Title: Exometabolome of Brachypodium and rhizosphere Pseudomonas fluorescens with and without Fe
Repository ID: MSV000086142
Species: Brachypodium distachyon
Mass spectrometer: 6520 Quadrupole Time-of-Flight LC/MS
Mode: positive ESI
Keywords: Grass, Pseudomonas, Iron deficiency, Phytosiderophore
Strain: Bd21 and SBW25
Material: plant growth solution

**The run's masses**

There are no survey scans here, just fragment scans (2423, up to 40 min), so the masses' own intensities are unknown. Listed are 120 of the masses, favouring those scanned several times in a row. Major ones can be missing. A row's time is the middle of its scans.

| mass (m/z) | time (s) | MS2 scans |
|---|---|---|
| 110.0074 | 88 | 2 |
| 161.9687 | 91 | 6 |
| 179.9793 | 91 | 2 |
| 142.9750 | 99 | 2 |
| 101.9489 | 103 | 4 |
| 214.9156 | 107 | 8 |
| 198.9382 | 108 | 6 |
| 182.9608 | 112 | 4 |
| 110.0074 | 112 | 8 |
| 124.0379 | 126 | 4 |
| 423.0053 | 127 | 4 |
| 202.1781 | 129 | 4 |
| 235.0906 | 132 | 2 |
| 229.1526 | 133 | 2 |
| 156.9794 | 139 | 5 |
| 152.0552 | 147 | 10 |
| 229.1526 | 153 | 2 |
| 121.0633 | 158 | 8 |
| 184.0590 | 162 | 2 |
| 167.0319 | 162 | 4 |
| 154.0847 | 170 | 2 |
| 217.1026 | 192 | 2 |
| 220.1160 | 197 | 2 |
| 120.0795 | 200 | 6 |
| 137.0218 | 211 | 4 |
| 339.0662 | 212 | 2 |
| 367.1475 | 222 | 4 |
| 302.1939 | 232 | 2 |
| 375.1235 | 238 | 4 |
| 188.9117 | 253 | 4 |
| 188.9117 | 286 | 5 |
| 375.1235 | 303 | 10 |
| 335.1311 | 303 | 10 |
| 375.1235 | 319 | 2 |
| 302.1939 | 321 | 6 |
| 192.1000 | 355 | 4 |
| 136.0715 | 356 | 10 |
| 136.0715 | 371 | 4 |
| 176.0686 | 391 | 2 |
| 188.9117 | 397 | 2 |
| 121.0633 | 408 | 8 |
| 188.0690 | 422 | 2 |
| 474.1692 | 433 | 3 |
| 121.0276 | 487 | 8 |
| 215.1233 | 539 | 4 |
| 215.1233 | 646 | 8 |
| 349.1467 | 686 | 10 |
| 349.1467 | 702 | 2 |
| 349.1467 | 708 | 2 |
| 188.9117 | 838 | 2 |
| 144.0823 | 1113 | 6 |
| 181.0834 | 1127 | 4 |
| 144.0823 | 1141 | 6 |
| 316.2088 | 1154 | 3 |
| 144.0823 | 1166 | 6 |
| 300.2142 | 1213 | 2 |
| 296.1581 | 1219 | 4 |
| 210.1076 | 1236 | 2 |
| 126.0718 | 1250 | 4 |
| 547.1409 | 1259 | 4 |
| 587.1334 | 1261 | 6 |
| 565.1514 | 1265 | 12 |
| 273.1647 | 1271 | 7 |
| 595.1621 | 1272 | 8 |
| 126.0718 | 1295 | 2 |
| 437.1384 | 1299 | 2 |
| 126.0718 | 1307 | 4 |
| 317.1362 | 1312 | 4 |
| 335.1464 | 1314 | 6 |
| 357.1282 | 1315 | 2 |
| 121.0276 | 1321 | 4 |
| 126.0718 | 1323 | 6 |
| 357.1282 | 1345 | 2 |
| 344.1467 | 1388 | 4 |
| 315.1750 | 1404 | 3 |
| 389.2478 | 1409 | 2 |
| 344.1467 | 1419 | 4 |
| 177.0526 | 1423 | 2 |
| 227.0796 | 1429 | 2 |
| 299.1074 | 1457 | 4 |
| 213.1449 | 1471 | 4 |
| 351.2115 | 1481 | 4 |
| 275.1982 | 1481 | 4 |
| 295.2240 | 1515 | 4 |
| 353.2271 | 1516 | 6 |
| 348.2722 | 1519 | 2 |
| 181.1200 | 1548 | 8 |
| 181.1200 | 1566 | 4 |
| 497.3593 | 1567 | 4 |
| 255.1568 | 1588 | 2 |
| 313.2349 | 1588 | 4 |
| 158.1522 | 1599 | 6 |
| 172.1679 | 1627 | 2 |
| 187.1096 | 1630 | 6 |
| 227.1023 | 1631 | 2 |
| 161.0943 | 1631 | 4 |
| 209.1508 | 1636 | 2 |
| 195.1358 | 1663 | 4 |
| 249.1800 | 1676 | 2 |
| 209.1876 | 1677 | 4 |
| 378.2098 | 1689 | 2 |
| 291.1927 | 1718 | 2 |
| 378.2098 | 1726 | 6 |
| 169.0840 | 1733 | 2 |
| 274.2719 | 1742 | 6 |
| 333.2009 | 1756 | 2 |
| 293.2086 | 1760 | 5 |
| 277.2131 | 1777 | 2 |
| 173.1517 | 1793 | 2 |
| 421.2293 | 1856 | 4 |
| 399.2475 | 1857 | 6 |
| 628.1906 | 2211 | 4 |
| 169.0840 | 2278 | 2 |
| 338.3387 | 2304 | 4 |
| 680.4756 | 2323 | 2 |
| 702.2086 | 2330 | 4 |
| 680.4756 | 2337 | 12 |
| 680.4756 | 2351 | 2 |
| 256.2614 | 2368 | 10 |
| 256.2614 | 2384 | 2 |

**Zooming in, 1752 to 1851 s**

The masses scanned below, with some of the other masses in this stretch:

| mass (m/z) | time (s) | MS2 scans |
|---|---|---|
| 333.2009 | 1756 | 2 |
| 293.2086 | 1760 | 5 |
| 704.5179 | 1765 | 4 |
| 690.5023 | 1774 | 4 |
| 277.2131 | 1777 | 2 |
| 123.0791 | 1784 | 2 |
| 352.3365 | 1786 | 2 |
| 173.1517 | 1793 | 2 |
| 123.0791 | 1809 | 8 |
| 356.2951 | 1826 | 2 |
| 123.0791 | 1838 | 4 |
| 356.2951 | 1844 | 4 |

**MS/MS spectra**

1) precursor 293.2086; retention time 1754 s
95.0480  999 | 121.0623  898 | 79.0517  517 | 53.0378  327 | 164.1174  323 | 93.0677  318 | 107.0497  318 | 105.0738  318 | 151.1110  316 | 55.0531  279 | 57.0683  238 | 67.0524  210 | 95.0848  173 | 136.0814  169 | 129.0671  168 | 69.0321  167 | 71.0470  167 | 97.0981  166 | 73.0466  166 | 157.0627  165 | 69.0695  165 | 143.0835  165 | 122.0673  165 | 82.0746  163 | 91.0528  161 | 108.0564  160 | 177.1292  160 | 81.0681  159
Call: Tentative composition C18H29O3+. A better scan would help confirm this. Some main peaks are unassigned, so the spectrum may be mixed.

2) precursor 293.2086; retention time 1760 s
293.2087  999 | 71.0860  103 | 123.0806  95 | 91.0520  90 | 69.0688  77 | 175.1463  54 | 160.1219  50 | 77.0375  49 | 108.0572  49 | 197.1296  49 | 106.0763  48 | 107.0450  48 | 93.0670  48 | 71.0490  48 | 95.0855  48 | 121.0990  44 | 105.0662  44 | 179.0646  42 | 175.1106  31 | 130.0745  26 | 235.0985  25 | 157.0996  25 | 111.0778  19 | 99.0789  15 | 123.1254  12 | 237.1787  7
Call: The ion is C18H29O3+. A better scan would help confirm this.

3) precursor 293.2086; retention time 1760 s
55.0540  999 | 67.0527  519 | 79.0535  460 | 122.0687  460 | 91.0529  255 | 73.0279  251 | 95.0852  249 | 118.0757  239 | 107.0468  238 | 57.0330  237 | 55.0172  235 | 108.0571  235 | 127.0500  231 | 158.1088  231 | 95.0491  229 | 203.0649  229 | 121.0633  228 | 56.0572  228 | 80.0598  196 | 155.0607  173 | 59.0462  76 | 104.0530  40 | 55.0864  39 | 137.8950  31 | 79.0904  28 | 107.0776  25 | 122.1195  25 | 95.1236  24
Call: Likely formula C18H28O3 ([M+H]+, ion C18H29O3+). (p = 0.86).
Peaks:
- 121.0633 C8H9O+
- 118.0757 C9H10+•
- 108.0571 C7H8O+•
- 95.0852 C7H11+
- 95.0491 C6H7O+
- 91.0529 C7H7+
- 79.0535 C6H7+
- 73.0279 C3H5O2+
- 67.0527 C5H7+
- 57.0330 C3H5O+
- 55.0540 C4H7+
- 55.0172 C3H3O+

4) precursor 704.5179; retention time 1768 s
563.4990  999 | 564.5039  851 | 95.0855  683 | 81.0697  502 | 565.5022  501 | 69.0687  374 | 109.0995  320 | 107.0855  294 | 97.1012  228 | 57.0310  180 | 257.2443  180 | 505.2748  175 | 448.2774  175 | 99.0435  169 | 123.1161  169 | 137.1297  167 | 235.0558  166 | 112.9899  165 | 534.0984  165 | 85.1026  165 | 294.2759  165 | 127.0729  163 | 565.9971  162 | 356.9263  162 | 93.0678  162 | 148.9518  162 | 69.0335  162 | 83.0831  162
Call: phosphatidylethanolamine; PE 33:1; C38H74NO8P; [M+H]+.
Peaks:
- 564.5039 C32H71NO4P+
- 563.4990 C36H67O4+
- 448.2774 C22H43NO6P+
- 294.2759 C19H36NO+
- 257.2443 C16H33O2+
- 235.0558 C5H16O8P+
- 123.1161 C9H15+
- 109.0995 C8H13+
- 107.0855 C8H11+
- 99.0435 C5H7O2+
- 97.1012 C7H13+
- 95.0855 C7H11+
- 81.0697 C6H9+
- 69.0687 C5H9+
- 69.0335 C4H5O+

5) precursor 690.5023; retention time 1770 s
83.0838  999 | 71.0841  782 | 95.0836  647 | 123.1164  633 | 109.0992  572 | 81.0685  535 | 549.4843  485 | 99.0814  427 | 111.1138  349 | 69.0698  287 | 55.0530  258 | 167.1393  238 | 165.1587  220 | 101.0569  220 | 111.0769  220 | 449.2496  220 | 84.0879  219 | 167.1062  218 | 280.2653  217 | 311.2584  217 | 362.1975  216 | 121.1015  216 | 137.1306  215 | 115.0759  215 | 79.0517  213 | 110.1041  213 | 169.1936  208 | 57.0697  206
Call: phosphatidylethanolamine; PE 32:1; C37H72NO8P; [M+H]+. Only the total of carbons and double bonds is known.
Peaks:
- 549.4843 C35H65O4+
- 311.2584 C22H33N+•
- 169.1936 C12H25+
- 167.1062 C10H15O2+
- 137.1306 C10H17+
- 123.1164 C9H15+
- 95.0836 C7H11+
- 83.0838 C6H11+
- 81.0685 C6H9+
- 71.0841 C5H11+
- 69.0698 C5H9+
- 57.0697 C4H9+
- 55.0530 C4H7+

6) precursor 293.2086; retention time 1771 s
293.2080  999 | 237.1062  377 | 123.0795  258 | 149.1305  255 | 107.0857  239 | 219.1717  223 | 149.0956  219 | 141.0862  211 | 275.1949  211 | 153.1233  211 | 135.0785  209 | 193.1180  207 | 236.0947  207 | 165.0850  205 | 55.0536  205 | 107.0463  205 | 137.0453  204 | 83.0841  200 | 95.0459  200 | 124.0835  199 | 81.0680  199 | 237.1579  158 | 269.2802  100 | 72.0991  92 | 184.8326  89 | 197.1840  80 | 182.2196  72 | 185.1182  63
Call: Likely formula C18H28O3 ([M+H]+, ion C18H29O3+).

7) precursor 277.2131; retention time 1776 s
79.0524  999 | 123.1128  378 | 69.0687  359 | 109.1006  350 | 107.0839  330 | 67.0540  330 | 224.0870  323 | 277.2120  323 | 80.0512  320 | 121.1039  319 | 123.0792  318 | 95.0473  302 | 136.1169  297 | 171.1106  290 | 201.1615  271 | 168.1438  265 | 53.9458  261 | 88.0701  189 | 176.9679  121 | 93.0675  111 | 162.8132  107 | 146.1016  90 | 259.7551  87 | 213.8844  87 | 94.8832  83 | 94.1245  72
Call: Likely formula C18H28O2 ([M+H]+, ion C18H29O2+). Some main peaks are unassigned, so the spectrum may be mixed.

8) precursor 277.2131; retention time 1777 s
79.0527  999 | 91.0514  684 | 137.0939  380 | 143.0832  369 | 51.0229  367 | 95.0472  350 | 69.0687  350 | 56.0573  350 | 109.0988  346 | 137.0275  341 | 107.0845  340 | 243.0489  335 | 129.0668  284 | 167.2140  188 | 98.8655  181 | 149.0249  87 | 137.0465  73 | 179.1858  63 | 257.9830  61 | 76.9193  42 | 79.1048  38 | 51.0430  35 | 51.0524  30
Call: Likely formula C18H28O2 ([M+H]+, ion C18H29O2+). Some main peaks are unassigned, so the spectrum may be mixed.

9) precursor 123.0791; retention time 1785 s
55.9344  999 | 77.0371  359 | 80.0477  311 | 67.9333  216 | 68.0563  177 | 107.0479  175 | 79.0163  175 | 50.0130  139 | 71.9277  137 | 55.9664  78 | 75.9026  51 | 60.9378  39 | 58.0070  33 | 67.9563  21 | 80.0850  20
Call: Likely formula C8H10O ([M+H]+, ion C8H11O+). Some main peaks are unassigned, so the spectrum may be mixed.

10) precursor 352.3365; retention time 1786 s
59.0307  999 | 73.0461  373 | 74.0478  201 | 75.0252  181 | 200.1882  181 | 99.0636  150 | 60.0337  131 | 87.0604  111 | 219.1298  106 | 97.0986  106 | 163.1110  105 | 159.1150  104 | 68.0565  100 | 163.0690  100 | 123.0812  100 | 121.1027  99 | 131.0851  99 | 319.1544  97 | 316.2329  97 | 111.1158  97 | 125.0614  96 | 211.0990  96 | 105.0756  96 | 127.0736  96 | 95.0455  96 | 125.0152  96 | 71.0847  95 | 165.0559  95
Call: Low-mass fragments fit 131.0851 C10H11+, 111.1158 C8H15+, 71.0847 C5H11+.

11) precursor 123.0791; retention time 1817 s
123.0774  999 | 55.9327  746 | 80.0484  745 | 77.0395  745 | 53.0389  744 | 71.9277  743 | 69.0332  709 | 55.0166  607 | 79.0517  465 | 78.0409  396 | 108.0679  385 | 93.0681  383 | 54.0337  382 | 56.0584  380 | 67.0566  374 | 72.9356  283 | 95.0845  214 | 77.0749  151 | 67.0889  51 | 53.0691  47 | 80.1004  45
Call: Mass differences fit CO to 95.0845, CH2O to 93.0681, CH2O2 to 77.0749, C5H8 to 55.0166. Low-mass fragments fit 95.0845 C7H11+, 80.0484 C5H6N+, 69.0332 C4H5O+, 55.0166 C3H3O+, 54.0337 C3H4N+, 53.0389 C4H5+.

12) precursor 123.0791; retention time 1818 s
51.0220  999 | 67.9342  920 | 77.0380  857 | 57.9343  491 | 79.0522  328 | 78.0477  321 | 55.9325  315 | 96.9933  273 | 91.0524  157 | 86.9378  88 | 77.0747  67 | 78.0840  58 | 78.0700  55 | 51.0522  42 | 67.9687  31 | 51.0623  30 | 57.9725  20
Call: Likely formula C8H10O ([M+H]+, ion C8H11O+). Some main peaks are unassigned, so the spectrum may be mixed.

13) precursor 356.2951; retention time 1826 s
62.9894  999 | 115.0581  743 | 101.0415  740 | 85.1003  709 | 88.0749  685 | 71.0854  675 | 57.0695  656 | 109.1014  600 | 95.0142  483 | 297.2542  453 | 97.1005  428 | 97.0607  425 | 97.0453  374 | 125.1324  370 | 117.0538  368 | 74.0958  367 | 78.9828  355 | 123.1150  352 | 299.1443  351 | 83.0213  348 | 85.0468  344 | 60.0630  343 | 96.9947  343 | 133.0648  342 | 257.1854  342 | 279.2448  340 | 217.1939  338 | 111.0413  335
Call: Low-mass fragments fit 125.1324 C9H17+, 117.0538 C5H9O3+, 97.1005 C7H13+, 88.0749 C4H10NO+, 85.1003 C6H13+, 74.0958 C4H12N+, 71.0854 C5H11+, 57.0695 C4H9+.

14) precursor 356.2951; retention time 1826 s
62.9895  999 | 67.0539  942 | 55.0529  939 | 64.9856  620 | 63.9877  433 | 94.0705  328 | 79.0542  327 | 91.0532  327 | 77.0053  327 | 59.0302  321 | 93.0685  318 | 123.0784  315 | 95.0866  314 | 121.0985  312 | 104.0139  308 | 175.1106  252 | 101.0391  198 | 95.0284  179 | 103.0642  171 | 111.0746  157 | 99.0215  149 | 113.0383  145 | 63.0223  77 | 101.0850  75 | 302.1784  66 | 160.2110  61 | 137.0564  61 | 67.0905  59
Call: Candidate ion formulas, none certain: C21H42NOS+, score 0.55. The first would be C21H41NOS as [M+H]+. If C21H42NOS+: fragment formulas: 123.0784 C8H11O+, 93.0685 C7H9+, 91.0532 C7H7+, 79.0542 C6H7+, 77.0053 C2H5OS+, 67.0539 C5H7+, 63.0223 C5H3+, 62.9895 CH3OS+, 55.0529 C4H7+.

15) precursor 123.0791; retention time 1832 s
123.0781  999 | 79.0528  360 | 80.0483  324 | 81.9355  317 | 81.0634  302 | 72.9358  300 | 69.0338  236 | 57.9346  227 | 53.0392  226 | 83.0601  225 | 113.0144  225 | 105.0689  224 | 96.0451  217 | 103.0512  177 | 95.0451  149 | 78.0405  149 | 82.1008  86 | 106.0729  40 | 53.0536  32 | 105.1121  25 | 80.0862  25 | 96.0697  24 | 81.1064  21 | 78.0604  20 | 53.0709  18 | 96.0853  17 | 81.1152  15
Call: The ion is C8H11O+.

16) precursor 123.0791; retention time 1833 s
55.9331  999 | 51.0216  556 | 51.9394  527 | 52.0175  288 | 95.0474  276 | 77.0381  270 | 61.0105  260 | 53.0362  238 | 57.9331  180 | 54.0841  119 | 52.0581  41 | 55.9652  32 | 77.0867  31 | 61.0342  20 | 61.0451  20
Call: Tentative composition C8H11O+. A better scan would help confirm this. Some main peaks are unassigned, so the spectrum may be mixed.

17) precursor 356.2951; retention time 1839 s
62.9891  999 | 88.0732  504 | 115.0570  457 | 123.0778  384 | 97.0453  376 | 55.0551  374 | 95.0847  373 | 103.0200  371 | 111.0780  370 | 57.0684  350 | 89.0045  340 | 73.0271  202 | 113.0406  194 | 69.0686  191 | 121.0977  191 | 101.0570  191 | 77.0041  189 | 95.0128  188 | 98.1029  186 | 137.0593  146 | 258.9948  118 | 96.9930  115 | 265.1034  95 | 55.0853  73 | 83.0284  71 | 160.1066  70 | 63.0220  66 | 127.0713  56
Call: Low-mass fragments fit 95.0847 C7H11+, 95.0128 C5H3O2+, 73.0271 C3H5O2+, 69.0686 C5H9+, 63.0220 C5H3+, 57.0684 C4H9+.

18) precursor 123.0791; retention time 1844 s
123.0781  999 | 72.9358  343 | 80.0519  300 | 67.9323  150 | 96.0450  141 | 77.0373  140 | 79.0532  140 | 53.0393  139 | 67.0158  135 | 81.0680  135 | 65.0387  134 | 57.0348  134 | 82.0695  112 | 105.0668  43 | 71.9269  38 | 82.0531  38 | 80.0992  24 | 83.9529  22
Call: The ion is C8H11O+.

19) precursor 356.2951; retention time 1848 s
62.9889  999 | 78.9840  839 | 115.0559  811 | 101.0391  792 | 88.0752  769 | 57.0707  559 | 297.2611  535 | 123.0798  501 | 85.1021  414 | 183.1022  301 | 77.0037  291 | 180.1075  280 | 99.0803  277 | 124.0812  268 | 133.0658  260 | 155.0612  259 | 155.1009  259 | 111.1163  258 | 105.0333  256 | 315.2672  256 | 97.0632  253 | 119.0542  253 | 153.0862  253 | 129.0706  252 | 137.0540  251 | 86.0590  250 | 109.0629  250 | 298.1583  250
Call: Low-mass fragments fit 123.0798 C8H11O+, 111.1163 C8H15+, 99.0803 C6H11O+, 88.0752 C4H10NO+, 86.0590 C4H8NO+.

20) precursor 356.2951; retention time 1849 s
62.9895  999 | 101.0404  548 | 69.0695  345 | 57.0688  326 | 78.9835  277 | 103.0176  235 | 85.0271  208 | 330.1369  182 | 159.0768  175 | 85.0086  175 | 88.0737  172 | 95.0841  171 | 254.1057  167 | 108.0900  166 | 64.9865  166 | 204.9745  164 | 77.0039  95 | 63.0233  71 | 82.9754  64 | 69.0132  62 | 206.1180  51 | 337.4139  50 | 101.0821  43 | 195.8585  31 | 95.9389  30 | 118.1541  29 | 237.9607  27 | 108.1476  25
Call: Candidate ion formulas, none certain: C21H42NOS+, score 0.50. The first would be C21H41NOS as [M+H]+. If C21H42NOS+: peaks explained: 101.0404 C5H9S+, 95.0841 C7H11+, 77.0039 C2H5OS+, 69.0695 C5H9+, 63.0233 C5H3+, 62.9895 CH3OS+, 57.0688 C4H9+.

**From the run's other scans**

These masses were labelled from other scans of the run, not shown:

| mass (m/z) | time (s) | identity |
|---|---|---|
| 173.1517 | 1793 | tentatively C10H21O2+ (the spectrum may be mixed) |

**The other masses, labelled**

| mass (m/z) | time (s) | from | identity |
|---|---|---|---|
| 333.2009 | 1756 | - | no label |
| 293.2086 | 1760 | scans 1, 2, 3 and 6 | probably C18H28O3 [M+H]+ |
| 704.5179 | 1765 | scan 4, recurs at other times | PE 33:1, C38H74NO8P [M+H]+ (perhaps background, or a peak's tail) |
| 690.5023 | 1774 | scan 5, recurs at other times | PE 32:1, C37H72NO8P [M+H]+ (perhaps background, or a peak's tail) |
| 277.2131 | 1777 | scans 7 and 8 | probably C18H28O2 [M+H]+ (the spectrum may be mixed) |
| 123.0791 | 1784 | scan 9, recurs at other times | probably C8H10O [M+H]+ (the spectrum may be mixed) (perhaps background, or a peak's tail) |
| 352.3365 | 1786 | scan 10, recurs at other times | no label (perhaps background, or a peak's tail) |
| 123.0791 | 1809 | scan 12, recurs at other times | probably C8H10O [M+H]+ (the spectrum may be mixed) (perhaps background, or a peak's tail) |
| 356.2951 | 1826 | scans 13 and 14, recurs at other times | no label (perhaps background, or a peak's tail) |
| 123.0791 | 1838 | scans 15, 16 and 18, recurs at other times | probably C8H11O+ (perhaps background, or a peak's tail) |
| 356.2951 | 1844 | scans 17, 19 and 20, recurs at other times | no label (perhaps background, or a peak's tail) |